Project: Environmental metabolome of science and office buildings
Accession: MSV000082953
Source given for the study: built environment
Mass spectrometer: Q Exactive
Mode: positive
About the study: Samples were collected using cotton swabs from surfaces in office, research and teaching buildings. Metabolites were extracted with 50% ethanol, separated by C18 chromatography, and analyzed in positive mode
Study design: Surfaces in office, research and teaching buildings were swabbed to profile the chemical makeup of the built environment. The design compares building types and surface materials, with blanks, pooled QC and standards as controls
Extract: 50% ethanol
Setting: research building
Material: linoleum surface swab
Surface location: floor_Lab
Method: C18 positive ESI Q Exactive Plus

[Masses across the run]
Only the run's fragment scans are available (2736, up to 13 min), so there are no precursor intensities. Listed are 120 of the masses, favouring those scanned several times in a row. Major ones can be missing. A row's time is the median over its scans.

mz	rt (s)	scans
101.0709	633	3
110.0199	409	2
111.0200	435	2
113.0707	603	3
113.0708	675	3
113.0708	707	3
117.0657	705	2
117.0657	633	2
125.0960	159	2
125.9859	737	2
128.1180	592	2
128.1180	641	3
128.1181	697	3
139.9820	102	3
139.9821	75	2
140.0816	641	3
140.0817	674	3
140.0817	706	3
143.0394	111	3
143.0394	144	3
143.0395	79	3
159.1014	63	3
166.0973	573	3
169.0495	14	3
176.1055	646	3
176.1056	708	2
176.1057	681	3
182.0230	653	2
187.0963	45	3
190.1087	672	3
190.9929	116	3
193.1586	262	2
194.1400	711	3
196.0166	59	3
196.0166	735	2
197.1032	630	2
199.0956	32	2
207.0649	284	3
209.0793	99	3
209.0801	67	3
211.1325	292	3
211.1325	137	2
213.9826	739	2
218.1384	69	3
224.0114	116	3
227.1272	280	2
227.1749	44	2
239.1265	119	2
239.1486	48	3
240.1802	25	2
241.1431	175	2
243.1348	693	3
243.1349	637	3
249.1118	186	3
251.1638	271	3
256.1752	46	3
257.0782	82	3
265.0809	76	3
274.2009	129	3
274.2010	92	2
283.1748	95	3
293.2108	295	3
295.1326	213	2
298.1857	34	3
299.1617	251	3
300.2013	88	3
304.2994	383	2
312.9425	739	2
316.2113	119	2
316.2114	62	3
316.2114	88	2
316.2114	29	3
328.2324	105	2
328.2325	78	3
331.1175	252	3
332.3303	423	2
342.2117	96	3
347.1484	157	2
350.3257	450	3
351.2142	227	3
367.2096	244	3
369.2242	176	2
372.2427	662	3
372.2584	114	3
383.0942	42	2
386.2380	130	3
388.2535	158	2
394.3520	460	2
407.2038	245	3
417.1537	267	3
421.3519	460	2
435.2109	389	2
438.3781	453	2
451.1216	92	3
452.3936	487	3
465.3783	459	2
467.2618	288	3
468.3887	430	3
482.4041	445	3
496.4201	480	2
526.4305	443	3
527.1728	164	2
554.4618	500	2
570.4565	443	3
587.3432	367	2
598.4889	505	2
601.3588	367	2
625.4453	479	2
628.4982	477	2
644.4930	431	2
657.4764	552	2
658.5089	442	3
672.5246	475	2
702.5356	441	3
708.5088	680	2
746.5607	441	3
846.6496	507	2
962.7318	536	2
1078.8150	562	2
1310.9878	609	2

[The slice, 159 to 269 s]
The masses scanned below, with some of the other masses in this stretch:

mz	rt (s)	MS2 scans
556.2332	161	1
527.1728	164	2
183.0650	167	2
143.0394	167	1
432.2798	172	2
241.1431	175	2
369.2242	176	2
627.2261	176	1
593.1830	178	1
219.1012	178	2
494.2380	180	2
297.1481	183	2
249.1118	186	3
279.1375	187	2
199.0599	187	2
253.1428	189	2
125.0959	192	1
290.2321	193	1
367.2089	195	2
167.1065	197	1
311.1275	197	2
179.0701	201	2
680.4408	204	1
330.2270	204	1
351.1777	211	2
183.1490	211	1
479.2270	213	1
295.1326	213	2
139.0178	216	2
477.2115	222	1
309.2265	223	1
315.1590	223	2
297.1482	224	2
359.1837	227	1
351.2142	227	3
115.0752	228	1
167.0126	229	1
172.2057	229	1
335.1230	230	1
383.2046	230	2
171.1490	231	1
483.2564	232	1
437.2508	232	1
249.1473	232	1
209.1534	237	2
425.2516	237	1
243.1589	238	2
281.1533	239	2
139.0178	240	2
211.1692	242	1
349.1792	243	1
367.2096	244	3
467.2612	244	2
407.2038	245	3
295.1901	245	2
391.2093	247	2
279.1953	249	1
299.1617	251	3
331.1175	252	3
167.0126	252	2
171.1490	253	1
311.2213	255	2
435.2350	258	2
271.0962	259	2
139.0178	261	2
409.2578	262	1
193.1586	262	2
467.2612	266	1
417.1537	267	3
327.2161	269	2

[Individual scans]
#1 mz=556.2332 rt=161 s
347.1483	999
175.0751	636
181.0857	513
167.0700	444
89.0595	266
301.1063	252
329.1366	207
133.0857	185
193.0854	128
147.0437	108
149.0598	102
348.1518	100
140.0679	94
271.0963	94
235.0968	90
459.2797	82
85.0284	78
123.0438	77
Low-mass fragments fit 133.0857 C6H13O3+, 123.0438 C7H7O2+, 89.0595 C4H9O2+, 85.0284 C4H5O2+.

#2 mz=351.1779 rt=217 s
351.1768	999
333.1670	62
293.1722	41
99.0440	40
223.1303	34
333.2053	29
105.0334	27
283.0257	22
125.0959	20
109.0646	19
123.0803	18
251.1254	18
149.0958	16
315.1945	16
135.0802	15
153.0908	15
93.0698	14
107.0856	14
Ion C17H28NaO6+, likely [M+Na]+ of C17H28O6; structure open. Estimated probability 0.86.
Annotated peaks:
- 93.0698 C7H9+
- 99.0440 C5H7O2+
- 105.0334 C7H5O+
- 107.0856 C8H11+
- 109.0646 C7H9O+
- 123.0803 C8H11O+
- 125.0959 C8H13O+
- 135.0802 C9H11O+
- 149.0958 C10H13O+
- 153.0908 C9H13O2+
- 223.1303 C11H20NaO3+
- 251.1254 C12H20NaO4+
- 293.1722 C15H26NaO4+ (C2H2O2 lost)
- 333.1670 C17H26NaO5+ (H2O lost)
- 351.1768 C17H28NaO6+ (precursor)

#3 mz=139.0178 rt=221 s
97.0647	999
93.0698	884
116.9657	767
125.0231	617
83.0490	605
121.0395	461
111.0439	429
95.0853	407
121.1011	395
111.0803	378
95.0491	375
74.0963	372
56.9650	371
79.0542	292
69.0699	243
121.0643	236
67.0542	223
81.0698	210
Not annotated.

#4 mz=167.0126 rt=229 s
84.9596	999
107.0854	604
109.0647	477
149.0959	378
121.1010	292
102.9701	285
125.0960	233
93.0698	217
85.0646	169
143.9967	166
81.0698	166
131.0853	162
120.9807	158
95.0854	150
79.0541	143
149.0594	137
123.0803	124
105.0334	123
Reads as inorganic or metal-containing ion. A better scan would help confirm this. Estimated probability 0.78.

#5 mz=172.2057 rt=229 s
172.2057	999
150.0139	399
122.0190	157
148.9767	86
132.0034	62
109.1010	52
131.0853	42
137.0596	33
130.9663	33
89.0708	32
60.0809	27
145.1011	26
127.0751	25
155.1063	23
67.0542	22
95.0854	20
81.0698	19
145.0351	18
Ion formula probably C11H26N+. The call may need more than this one scan.

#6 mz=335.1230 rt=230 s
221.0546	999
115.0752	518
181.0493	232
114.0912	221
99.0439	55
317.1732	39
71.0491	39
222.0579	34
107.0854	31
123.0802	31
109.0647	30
Ion formula probably C12H25NaO7P+. Estimated probability 0.74.
Annotated peaks:
- 99.0439 C5H7O2+
- 115.0752 C6H11O2+
- 181.0493 C9H9O4+
- 221.0546 C6H15NaO5P+

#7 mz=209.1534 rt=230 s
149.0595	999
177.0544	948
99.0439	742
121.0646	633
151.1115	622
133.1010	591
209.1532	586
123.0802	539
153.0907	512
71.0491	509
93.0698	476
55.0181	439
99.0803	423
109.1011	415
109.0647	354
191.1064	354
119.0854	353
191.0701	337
Ion formula C13H21O2+; adduct and structure open. Possibly formed in the source. Estimated probability 1.00.
Annotated peaks:
- 55.0181 C3H3O+
- 71.0491 C4H7O+
- 93.0698 C7H9+
- 99.0439 C5H7O2+
- 99.0803 C6H11O+
- 109.0647 C7H9O+
- 109.1011 C8H13+
- 119.0854 C9H11+ (C4H10O2 lost)
- 121.0646 C8H9O+ (C5H12O lost)
- 123.0802 C8H11O+ (C5H10O lost)
- 133.1010 C10H13+ (C3H8O2 lost)
- 151.1115 C10H15O+ (C3H6O lost)
- 153.0907 C9H13O2+ (C4H8 lost)
- 209.1532 C13H21O2+ (precursor)

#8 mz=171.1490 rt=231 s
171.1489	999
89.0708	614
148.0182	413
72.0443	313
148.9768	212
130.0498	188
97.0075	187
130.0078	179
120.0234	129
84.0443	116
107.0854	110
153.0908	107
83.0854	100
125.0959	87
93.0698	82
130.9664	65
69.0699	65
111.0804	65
Ion C9H19N2O+, likely [M+H]+ of C9H18N2O; structure open. Estimated probability 0.83.
Annotated peaks:
- 69.0699 C5H9+
- 72.0443 C3H6NO+ (C6H13N lost)
- 83.0854 C6H11+ (C3H8N2O lost)
- 84.0443 C4H6NO+ (C5H13N lost)
- 89.0708 C3H9N2O+ (C6H10 lost)
- 93.0698 C7H9+
- 107.0854 C8H11+
- 111.0804 C7H11O+ (C2H8N2 lost)
- 125.0959 C8H13O+ (CH6N2 lost)
- 171.1489 C9H19N2O+ (precursor)

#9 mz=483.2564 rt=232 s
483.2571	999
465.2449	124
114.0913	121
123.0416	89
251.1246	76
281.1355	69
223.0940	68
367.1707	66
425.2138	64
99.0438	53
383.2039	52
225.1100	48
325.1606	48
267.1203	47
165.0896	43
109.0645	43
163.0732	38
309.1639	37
Ion C23H40NaO9+, likely [M+Na]+ of C23H40O9; structure open. Estimated probability 0.79.
Annotated peaks:
- 99.0438 C5H7O2+
- 109.0645 C7H9O+
- 123.0416 C5H8NaO2+
- 163.0732 C8H12NaO2+
- 223.0940 C10H16NaO4+
- 225.1100 C10H18NaO4+
- 251.1246 C12H20NaO4+
- 267.1203 C12H20NaO5+
- 281.1355 C13H22NaO5+
- 325.1606 C15H26NaO6+
- 383.2039 C18H32NaO7+
- 425.2138 C20H34NaO8+ (C3H6O lost)
- 465.2449 C23H38NaO8+ (H2O lost)
- 483.2571 C23H40NaO9+ (precursor)

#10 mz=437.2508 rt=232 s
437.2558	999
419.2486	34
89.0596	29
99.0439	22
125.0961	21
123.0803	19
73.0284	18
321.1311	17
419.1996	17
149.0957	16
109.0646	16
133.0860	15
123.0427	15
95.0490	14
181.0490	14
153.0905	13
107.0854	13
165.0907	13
Low-mass fragments fit 149.0957 C10H13O+, 133.0860 C6H13O3+, 125.0961 C8H13O+, 123.0803 C8H11O+, 109.0646 C7H9O+, 107.0854 C8H11+, 99.0439 C5H7O2+, 95.0490 C6H7O+, 89.0596 C4H9O2+, 73.0284 C3H5O2+.

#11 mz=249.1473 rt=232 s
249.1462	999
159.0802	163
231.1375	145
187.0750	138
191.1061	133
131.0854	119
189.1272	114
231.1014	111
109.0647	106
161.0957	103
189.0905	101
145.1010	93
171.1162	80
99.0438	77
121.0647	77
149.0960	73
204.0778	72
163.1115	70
Neutral losses: H2O to 231.1375, C2H4O2 to 189.1272. Low-mass fragments fit 171.1162 C13H15+, 163.1115 C11H15O+, 149.0960 C10H13O+, 145.1010 C11H13+, 131.0854 C10H11+, 121.0647 C8H9O+, 109.0647 C7H9O+, 99.0438 C5H7O2+.

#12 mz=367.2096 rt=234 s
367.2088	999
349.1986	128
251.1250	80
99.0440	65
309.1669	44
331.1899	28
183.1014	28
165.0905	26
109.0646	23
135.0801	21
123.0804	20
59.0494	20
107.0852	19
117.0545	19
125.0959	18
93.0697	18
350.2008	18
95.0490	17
Tentatively the lipid FA 18:2;O4 (C18H32O6, [M+Na]+). Estimated probability 0.56.
Annotated peaks:
- 59.0494 C3H7O+
- 93.0697 C7H9+
- 95.0490 C6H7O+
- 99.0440 C5H7O2+
- 107.0852 C8H11+
- 109.0646 C7H9O+
- 117.0545 C5H9O3+
- 123.0804 C8H11O+
- 125.0959 C8H13O+
- 135.0801 C9H11O+
- 165.0905 C10H13O2+
- 183.1014 C10H15O3+
- 251.1250 C12H20NaO4+
- 309.1669 C15H26NaO5+ (C3H6O lost)
- 349.1986 C18H30NaO5+ (H2O lost)
- 367.2088 C18H32NaO6+ (precursor)

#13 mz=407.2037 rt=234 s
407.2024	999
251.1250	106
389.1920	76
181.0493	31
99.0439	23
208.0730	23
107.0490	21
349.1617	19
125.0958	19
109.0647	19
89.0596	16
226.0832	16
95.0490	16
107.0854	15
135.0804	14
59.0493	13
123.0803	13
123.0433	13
Ion formula probably C20H32NaO7+. Estimated probability 0.85.
Annotated peaks:
- 59.0493 C3H7O+
- 89.0596 C4H9O2+
- 95.0490 C6H7O+
- 99.0439 C5H7O2+
- 107.0490 C7H7O+
- 107.0854 C8H11+
- 109.0647 C7H9O+
- 123.0433 C7H7O2+
- 123.0803 C8H11O+
- 125.0958 C8H13O+
- 135.0804 C9H11O+
- 181.0493 C9H9O4+
- 208.0730 C11H12O4+•
- 226.0832 C11H14O5+•
- 251.1250 C12H20NaO4+
- 349.1617 C17H26NaO6+ (C3H6O lost)
- 389.1920 C20H30NaO6+ (H2O lost)
- 407.2024 C20H32NaO7+ (precursor)

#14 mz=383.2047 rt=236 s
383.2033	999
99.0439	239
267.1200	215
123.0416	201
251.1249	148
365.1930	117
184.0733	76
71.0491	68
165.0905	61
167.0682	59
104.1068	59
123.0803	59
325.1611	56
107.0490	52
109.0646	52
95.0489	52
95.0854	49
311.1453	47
Neutral losses: H2O to 365.1930. Low-mass fragments fit 123.0803 C8H11O+, 109.0646 C7H9O+, 107.0490 C7H7O+, 104.1068 C5H14NO+, 99.0439 C5H7O2+, 95.0854 C7H11+, 95.0489 C6H7O+, 71.0491 C4H7O+.

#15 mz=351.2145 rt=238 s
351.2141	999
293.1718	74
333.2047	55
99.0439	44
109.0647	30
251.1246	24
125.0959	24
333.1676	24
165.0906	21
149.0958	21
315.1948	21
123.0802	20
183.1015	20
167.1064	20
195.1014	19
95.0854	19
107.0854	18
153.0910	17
Ion formula C20H31O5+; adduct and structure open. A better scan would help confirm this. Estimated probability 0.93.
Annotated peaks:
- 95.0854 C7H11+
- 99.0439 C5H7O2+
- 107.0854 C8H11+
- 109.0647 C7H9O+
- 123.0802 C8H11O+
- 125.0959 C8H13O+
- 149.0958 C10H13O+
- 153.0910 C9H13O2+
- 165.0906 C10H13O2+
- 167.1064 C10H15O2+
- 183.1015 C10H15O3+
- 195.1014 C11H15O3+
- 315.1948 C20H27O3+ (2 H2O lost)
- 333.2047 C20H29O4+ (H2O lost)
- 351.2141 C20H31O5+ (precursor)

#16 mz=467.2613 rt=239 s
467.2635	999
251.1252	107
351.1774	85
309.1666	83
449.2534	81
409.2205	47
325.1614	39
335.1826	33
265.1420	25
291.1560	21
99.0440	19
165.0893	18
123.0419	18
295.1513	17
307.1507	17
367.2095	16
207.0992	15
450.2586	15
Ion C23H40NaO8+, likely [M+Na]+ of C23H40O8; structure open. A better scan would help confirm this. Estimated probability 0.74.
Annotated peaks:
- 99.0440 C5H7O2+
- 123.0419 C5H8NaO2+
- 165.0893 C8H14NaO2+
- 207.0992 C10H16NaO3+
- 251.1252 C12H20NaO4+
- 291.1560 C15H24NaO4+
- 295.1513 C14H24NaO5+
- 307.1507 C15H24NaO5+
- 309.1666 C15H26NaO5+
- 325.1614 C15H26NaO6+
- 335.1826 C17H28NaO5+
- 351.1774 C17H28NaO6+
- 367.2095 C18H32NaO6+
- 467.2635 C23H40NaO8+ (precursor)

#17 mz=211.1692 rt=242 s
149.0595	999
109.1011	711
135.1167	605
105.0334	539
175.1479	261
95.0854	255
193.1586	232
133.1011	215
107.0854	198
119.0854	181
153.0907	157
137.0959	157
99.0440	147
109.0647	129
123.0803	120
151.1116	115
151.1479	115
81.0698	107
Ion C13H23O2+, likely [M+H]+ of C13H22O2; structure open. Estimated probability 0.98.
Annotated peaks:
- 81.0698 C6H9+
- 95.0854 C7H11+
- 99.0440 C5H7O2+
- 107.0854 C8H11+
- 109.0647 C7H9O+
- 109.1011 C8H13+
- 123.0803 C8H11O+ (C5H12O lost)
- 133.1011 C10H13+
- 135.1167 C10H15+ (C3H8O2 lost)
- 137.0959 C9H13O+ (C4H10O lost)
- 151.1116 C10H15O+ (C3H8O lost)
- 151.1479 C11H19+ (C2H4O2 lost)
- 153.0907 C9H13O2+ (C4H10 lost)
- 175.1479 C13H19+ (2 H2O lost)
- 193.1586 C13H21O+ (H2O lost)

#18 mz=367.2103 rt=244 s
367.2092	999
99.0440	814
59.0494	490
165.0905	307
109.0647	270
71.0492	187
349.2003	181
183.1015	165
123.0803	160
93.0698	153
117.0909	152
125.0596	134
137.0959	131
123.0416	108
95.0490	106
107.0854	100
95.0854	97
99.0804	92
Ion formula probably C20H31O6+. A better scan would help confirm this. Estimated probability 0.84.
Annotated peaks:
- 59.0494 C3H7O+
- 71.0492 C4H7O+
- 93.0698 C7H9+
- 95.0490 C6H7O+
- 95.0854 C7H11+
- 99.0440 C5H7O2+
- 99.0804 C6H11O+
- 107.0854 C8H11+
- 109.0647 C7H9O+
- 117.0909 C6H13O2+
- 123.0803 C8H11O+
- 125.0596 C7H9O2+
- 137.0959 C9H13O+
- 165.0905 C10H13O2+
- 183.1015 C10H15O3+
- 349.2003 C20H29O5+ (H2O lost)
- 367.2092 C20H31O6+ (precursor)

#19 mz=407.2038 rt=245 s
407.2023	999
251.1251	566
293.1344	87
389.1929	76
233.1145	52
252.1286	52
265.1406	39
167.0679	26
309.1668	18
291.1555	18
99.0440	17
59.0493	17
Ion formula probably C20H32NaO7+. A better scan would help confirm this. Estimated probability 0.76.
Annotated peaks:
- 167.0679 C7H12NaO3+
- 233.1145 C12H18NaO3+
- 251.1251 C12H20NaO4+
- 265.1406 C13H22NaO4+
- 389.1929 C20H30NaO6+ (H2O lost)
- 407.2023 C20H32NaO7+ (precursor)

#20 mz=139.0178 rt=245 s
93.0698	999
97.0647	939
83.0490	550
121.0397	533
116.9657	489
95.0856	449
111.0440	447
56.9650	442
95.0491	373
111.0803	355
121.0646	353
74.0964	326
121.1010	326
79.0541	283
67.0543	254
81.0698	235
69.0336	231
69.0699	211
Unassigned.

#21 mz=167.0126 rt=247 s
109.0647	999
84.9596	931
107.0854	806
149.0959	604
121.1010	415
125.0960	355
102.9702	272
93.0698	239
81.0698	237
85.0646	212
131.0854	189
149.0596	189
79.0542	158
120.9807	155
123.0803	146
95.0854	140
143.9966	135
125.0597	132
Reads as inorganic or metal-containing ion. A better scan would help confirm this. Estimated probability 0.78.

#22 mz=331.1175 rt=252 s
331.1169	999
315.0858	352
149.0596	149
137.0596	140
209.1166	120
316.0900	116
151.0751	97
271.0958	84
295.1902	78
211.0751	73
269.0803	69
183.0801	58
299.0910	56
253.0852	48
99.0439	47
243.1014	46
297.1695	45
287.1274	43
Ion C18H19O6+, likely [M+H]+ of C18H18O6; structure open. A better scan would help confirm this. Estimated probability 0.86.
Annotated peaks:
- 99.0439 C5H7O2+
- 137.0596 C8H9O2+
- 149.0596 C9H9O2+
- 151.0751 C9H11O2+
- 183.0801 C13H11O+
- 211.0751 C14H11O2+
- 243.1014 C15H15O3+ (C3H4O3 lost)
- 253.0852 C16H13O3+ (C2H6O3 lost)
- 269.0803 C16H13O4+ (C2H6O2 lost)
- 271.0958 C16H15O4+ (C2H4O2 lost)
- 287.1274 C17H19O4+ (CO2 lost)
- 299.0910 C17H15O5+ (CH4O lost)
- 315.0858 C17H15O6+ (CH4 lost)
- 331.1169 C18H19O6+ (precursor)

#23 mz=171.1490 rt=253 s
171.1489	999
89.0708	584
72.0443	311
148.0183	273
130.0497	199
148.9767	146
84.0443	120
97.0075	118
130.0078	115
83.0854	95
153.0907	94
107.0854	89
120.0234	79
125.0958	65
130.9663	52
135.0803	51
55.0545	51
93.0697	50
Ion C9H19N2O+, likely [M+H]+ of C9H18N2O; structure open. Estimated probability 0.88.
Chance of each structure for C9H18N2O [M+H]+:
- 0.14 3-Cyclohexyl-1,1-dimethylurea, CN(C)C(=O)NC1CCCCC1
- 0.86 something else
Annotated peaks:
- 55.0545 C4H7+
- 72.0443 C3H6NO+ (C6H13N lost)
- 83.0854 C6H11+ (C3H8N2O lost)
- 84.0443 C4H6NO+ (C5H13N lost)
- 89.0708 C3H9N2O+ (C6H10 lost)
- 93.0697 C7H9+
- 107.0854 C8H11+
- 125.0958 C8H13O+ (CH6N2 lost)
- 171.1489 C9H19N2O+ (precursor)

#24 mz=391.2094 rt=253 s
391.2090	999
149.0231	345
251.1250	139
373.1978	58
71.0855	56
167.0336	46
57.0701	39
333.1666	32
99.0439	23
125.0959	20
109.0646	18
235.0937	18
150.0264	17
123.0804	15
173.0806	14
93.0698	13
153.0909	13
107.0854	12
Ion C20H32NaO6+, likely [M+Na]+ of C20H32O6; structure open. Estimated probability 0.73.
Annotated peaks:
- 57.0701 C4H9+
- 71.0855 C5H11+
- 99.0439 C5H7O2+
- 109.0646 C7H9O+
- 123.0804 C8H11O+
- 125.0959 C8H13O+
- 149.0231 C8H5O3+
- 167.0336 C8H7O4+
- 173.0806 C8H13O4+
- 235.0937 C11H16NaO4+
- 251.1250 C12H20NaO4+
- 333.1666 C17H26NaO5+ (C3H6O lost)
- 373.1978 C20H30NaO5+ (H2O lost)
- 391.2090 C20H32NaO6+ (precursor)

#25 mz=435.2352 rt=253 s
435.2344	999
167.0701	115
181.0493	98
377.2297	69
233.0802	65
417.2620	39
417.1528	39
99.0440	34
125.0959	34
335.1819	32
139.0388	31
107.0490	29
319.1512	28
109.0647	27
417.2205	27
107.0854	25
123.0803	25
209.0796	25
Ion formula probably C22H36NaO7+. Estimated probability 0.56.
Annotated peaks:
- 99.0440 C5H7O2+
- 107.0490 C7H7O+
- 107.0854 C8H11+
- 109.0647 C7H9O+
- 123.0803 C8H11O+
- 125.0959 C8H13O+
- 139.0388 C7H7O3+
- 167.0701 C9H11O3+
- 181.0493 C9H9O4+
- 209.0796 C11H13O4+
- 233.0802 C13H13O4+
- 319.1512 C16H24NaO5+
- 335.1819 C17H28NaO5+
- 377.2297 C20H34NaO5+ (C2H2O2 lost)
- 435.2344 C22H36NaO7+ (precursor)

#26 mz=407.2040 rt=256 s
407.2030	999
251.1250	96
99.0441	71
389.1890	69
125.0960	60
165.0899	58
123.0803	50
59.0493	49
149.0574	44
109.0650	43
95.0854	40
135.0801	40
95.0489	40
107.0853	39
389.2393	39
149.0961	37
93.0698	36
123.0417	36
Ion C20H32NaO7+, likely [M+Na]+ of C20H32O7; structure open. Estimated probability 0.90.
Annotated peaks:
- 59.0493 C3H7O+
- 93.0698 C7H9+
- 95.0489 C6H7O+
- 95.0854 C7H11+
- 99.0441 C5H7O2+
- 107.0853 C8H11+
- 109.0650 C7H9O+
- 123.0417 C5H8NaO2+
- 123.0803 C8H11O+
- 125.0960 C8H13O+
- 135.0801 C9H11O+
- 149.0574 C7H10NaO2+
- 149.0961 C10H13O+
- 165.0899 C10H13O2+
- 251.1250 C12H20NaO4+
- 407.2030 C20H32NaO7+ (precursor)

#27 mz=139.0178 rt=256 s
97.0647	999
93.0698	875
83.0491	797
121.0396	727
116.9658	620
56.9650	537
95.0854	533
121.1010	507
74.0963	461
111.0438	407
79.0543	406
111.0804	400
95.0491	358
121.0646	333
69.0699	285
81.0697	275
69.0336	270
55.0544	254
Low-mass fragments fit 55.0544 C4H7+.

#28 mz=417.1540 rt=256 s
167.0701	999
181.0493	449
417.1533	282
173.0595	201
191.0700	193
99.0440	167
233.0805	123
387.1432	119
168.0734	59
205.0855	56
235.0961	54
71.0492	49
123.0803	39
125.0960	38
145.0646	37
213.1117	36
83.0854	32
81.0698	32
Ion C22H25O8+, likely [M+H]+ of C22H24O8; structure open. Estimated probability 0.79.
Chance of each structure:
- 0.07 COc1cc(C2OCC3C(c4cc(OC)c5c(c4)OCO5)OCC23)cc(OC)c1O as [M+H]+
- 0.04 COc1cc(C2OCC3C(c4cc(OC)c(O)c(OC)c4)OCC23)cc(C=O)c1O as [M+H]+
- 0.04 Ciwujiatone, COc1cc(C(=O)C2COC(c3cc(OC)c(O)c(OC)c3)C2CO)cc(OC)c1O as [M+H-H2O]+
- 0.04 1-Acetoxypinoresinol, COc1cc(C2OCC3(OC(C)=O)C(c4ccc(O)c(OC)c4)OCC23)ccc1O as [M+H]+
- 0.81 something else
Annotated peaks:
- 71.0492 C4H7O+
- 99.0440 C5H7O2+
- 167.0701 C9H11O3+
- 173.0595 C11H9O2+
- 181.0493 C9H9O4+
- 191.0700 C11H11O3+
- 205.0855 C12H13O3+
- 233.0805 C13H13O4+
- 235.0961 C13H15O4+
- 387.1432 C21H23O7+ (CH2O lost)
- 417.1533 C22H25O8+ (precursor)

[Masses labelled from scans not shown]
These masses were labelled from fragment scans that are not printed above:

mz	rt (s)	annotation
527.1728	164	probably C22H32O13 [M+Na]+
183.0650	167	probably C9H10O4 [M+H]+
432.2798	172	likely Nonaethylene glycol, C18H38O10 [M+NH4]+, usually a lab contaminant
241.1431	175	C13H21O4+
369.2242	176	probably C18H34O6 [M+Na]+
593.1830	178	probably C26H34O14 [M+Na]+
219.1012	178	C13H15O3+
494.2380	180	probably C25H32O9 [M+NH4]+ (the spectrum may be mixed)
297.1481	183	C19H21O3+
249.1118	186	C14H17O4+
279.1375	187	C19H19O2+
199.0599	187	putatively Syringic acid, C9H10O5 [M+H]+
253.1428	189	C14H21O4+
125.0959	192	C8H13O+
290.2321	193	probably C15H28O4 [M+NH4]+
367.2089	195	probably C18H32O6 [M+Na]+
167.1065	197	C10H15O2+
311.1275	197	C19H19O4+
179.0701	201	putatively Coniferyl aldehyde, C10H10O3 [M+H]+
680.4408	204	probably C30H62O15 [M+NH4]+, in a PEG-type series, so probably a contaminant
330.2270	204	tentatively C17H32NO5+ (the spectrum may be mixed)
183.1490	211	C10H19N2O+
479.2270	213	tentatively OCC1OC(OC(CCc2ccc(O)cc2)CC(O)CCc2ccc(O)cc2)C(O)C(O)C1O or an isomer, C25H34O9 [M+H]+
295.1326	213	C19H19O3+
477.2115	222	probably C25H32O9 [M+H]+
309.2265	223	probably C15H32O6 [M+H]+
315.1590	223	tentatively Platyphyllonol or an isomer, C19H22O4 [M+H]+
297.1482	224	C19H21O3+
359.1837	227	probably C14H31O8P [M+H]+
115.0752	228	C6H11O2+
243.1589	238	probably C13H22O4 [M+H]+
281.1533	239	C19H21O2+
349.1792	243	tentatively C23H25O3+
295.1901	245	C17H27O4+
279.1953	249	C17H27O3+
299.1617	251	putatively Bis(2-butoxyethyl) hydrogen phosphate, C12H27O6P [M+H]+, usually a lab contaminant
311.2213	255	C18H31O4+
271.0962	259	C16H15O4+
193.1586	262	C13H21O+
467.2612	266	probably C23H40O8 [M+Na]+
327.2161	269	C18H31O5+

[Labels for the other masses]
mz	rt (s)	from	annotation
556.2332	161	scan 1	unknown
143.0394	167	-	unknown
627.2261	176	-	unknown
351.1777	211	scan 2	probably C17H28O6 [M+Na]+
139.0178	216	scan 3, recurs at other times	unknown (perhaps background, or a peak's tail)
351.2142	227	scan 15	probably C20H31O5+
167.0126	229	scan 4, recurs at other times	probably an inorganic or metal-containing ion (perhaps background, or a peak's tail)
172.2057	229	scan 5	tentatively C11H26N+
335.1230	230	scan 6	tentatively C12H25NaO7P+
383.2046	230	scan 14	unknown
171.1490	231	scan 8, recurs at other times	probably C9H18N2O [M+H]+ (perhaps background, or a peak's tail)
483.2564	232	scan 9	probably C23H40O9 [M+Na]+
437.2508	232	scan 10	unknown
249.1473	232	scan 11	unknown
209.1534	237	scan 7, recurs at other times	C13H21O2+ (perhaps background, or a peak's tail)
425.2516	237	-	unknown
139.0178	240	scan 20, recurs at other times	unknown (perhaps background, or a peak's tail)
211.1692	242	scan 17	probably C13H22O2 [M+H]+
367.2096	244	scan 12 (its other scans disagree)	tentatively FA 18:2;O4, C18H32O6 [M+Na]+
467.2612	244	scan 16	probably C23H40O8 [M+Na]+
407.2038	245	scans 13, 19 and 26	probably C20H32O7 [M+Na]+
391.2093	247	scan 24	probably C20H32O6 [M+Na]+
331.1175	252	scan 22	probably C18H18O6 [M+H]+
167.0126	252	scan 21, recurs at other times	probably an inorganic or metal-containing ion (perhaps background, or a peak's tail)
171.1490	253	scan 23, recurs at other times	probably C9H18N2O [M+H]+ (perhaps background, or a peak's tail)
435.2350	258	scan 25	tentatively C22H36NaO7+
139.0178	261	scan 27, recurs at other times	unknown (perhaps background, or a peak's tail)
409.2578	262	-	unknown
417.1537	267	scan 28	probably C22H24O8 [M+H]+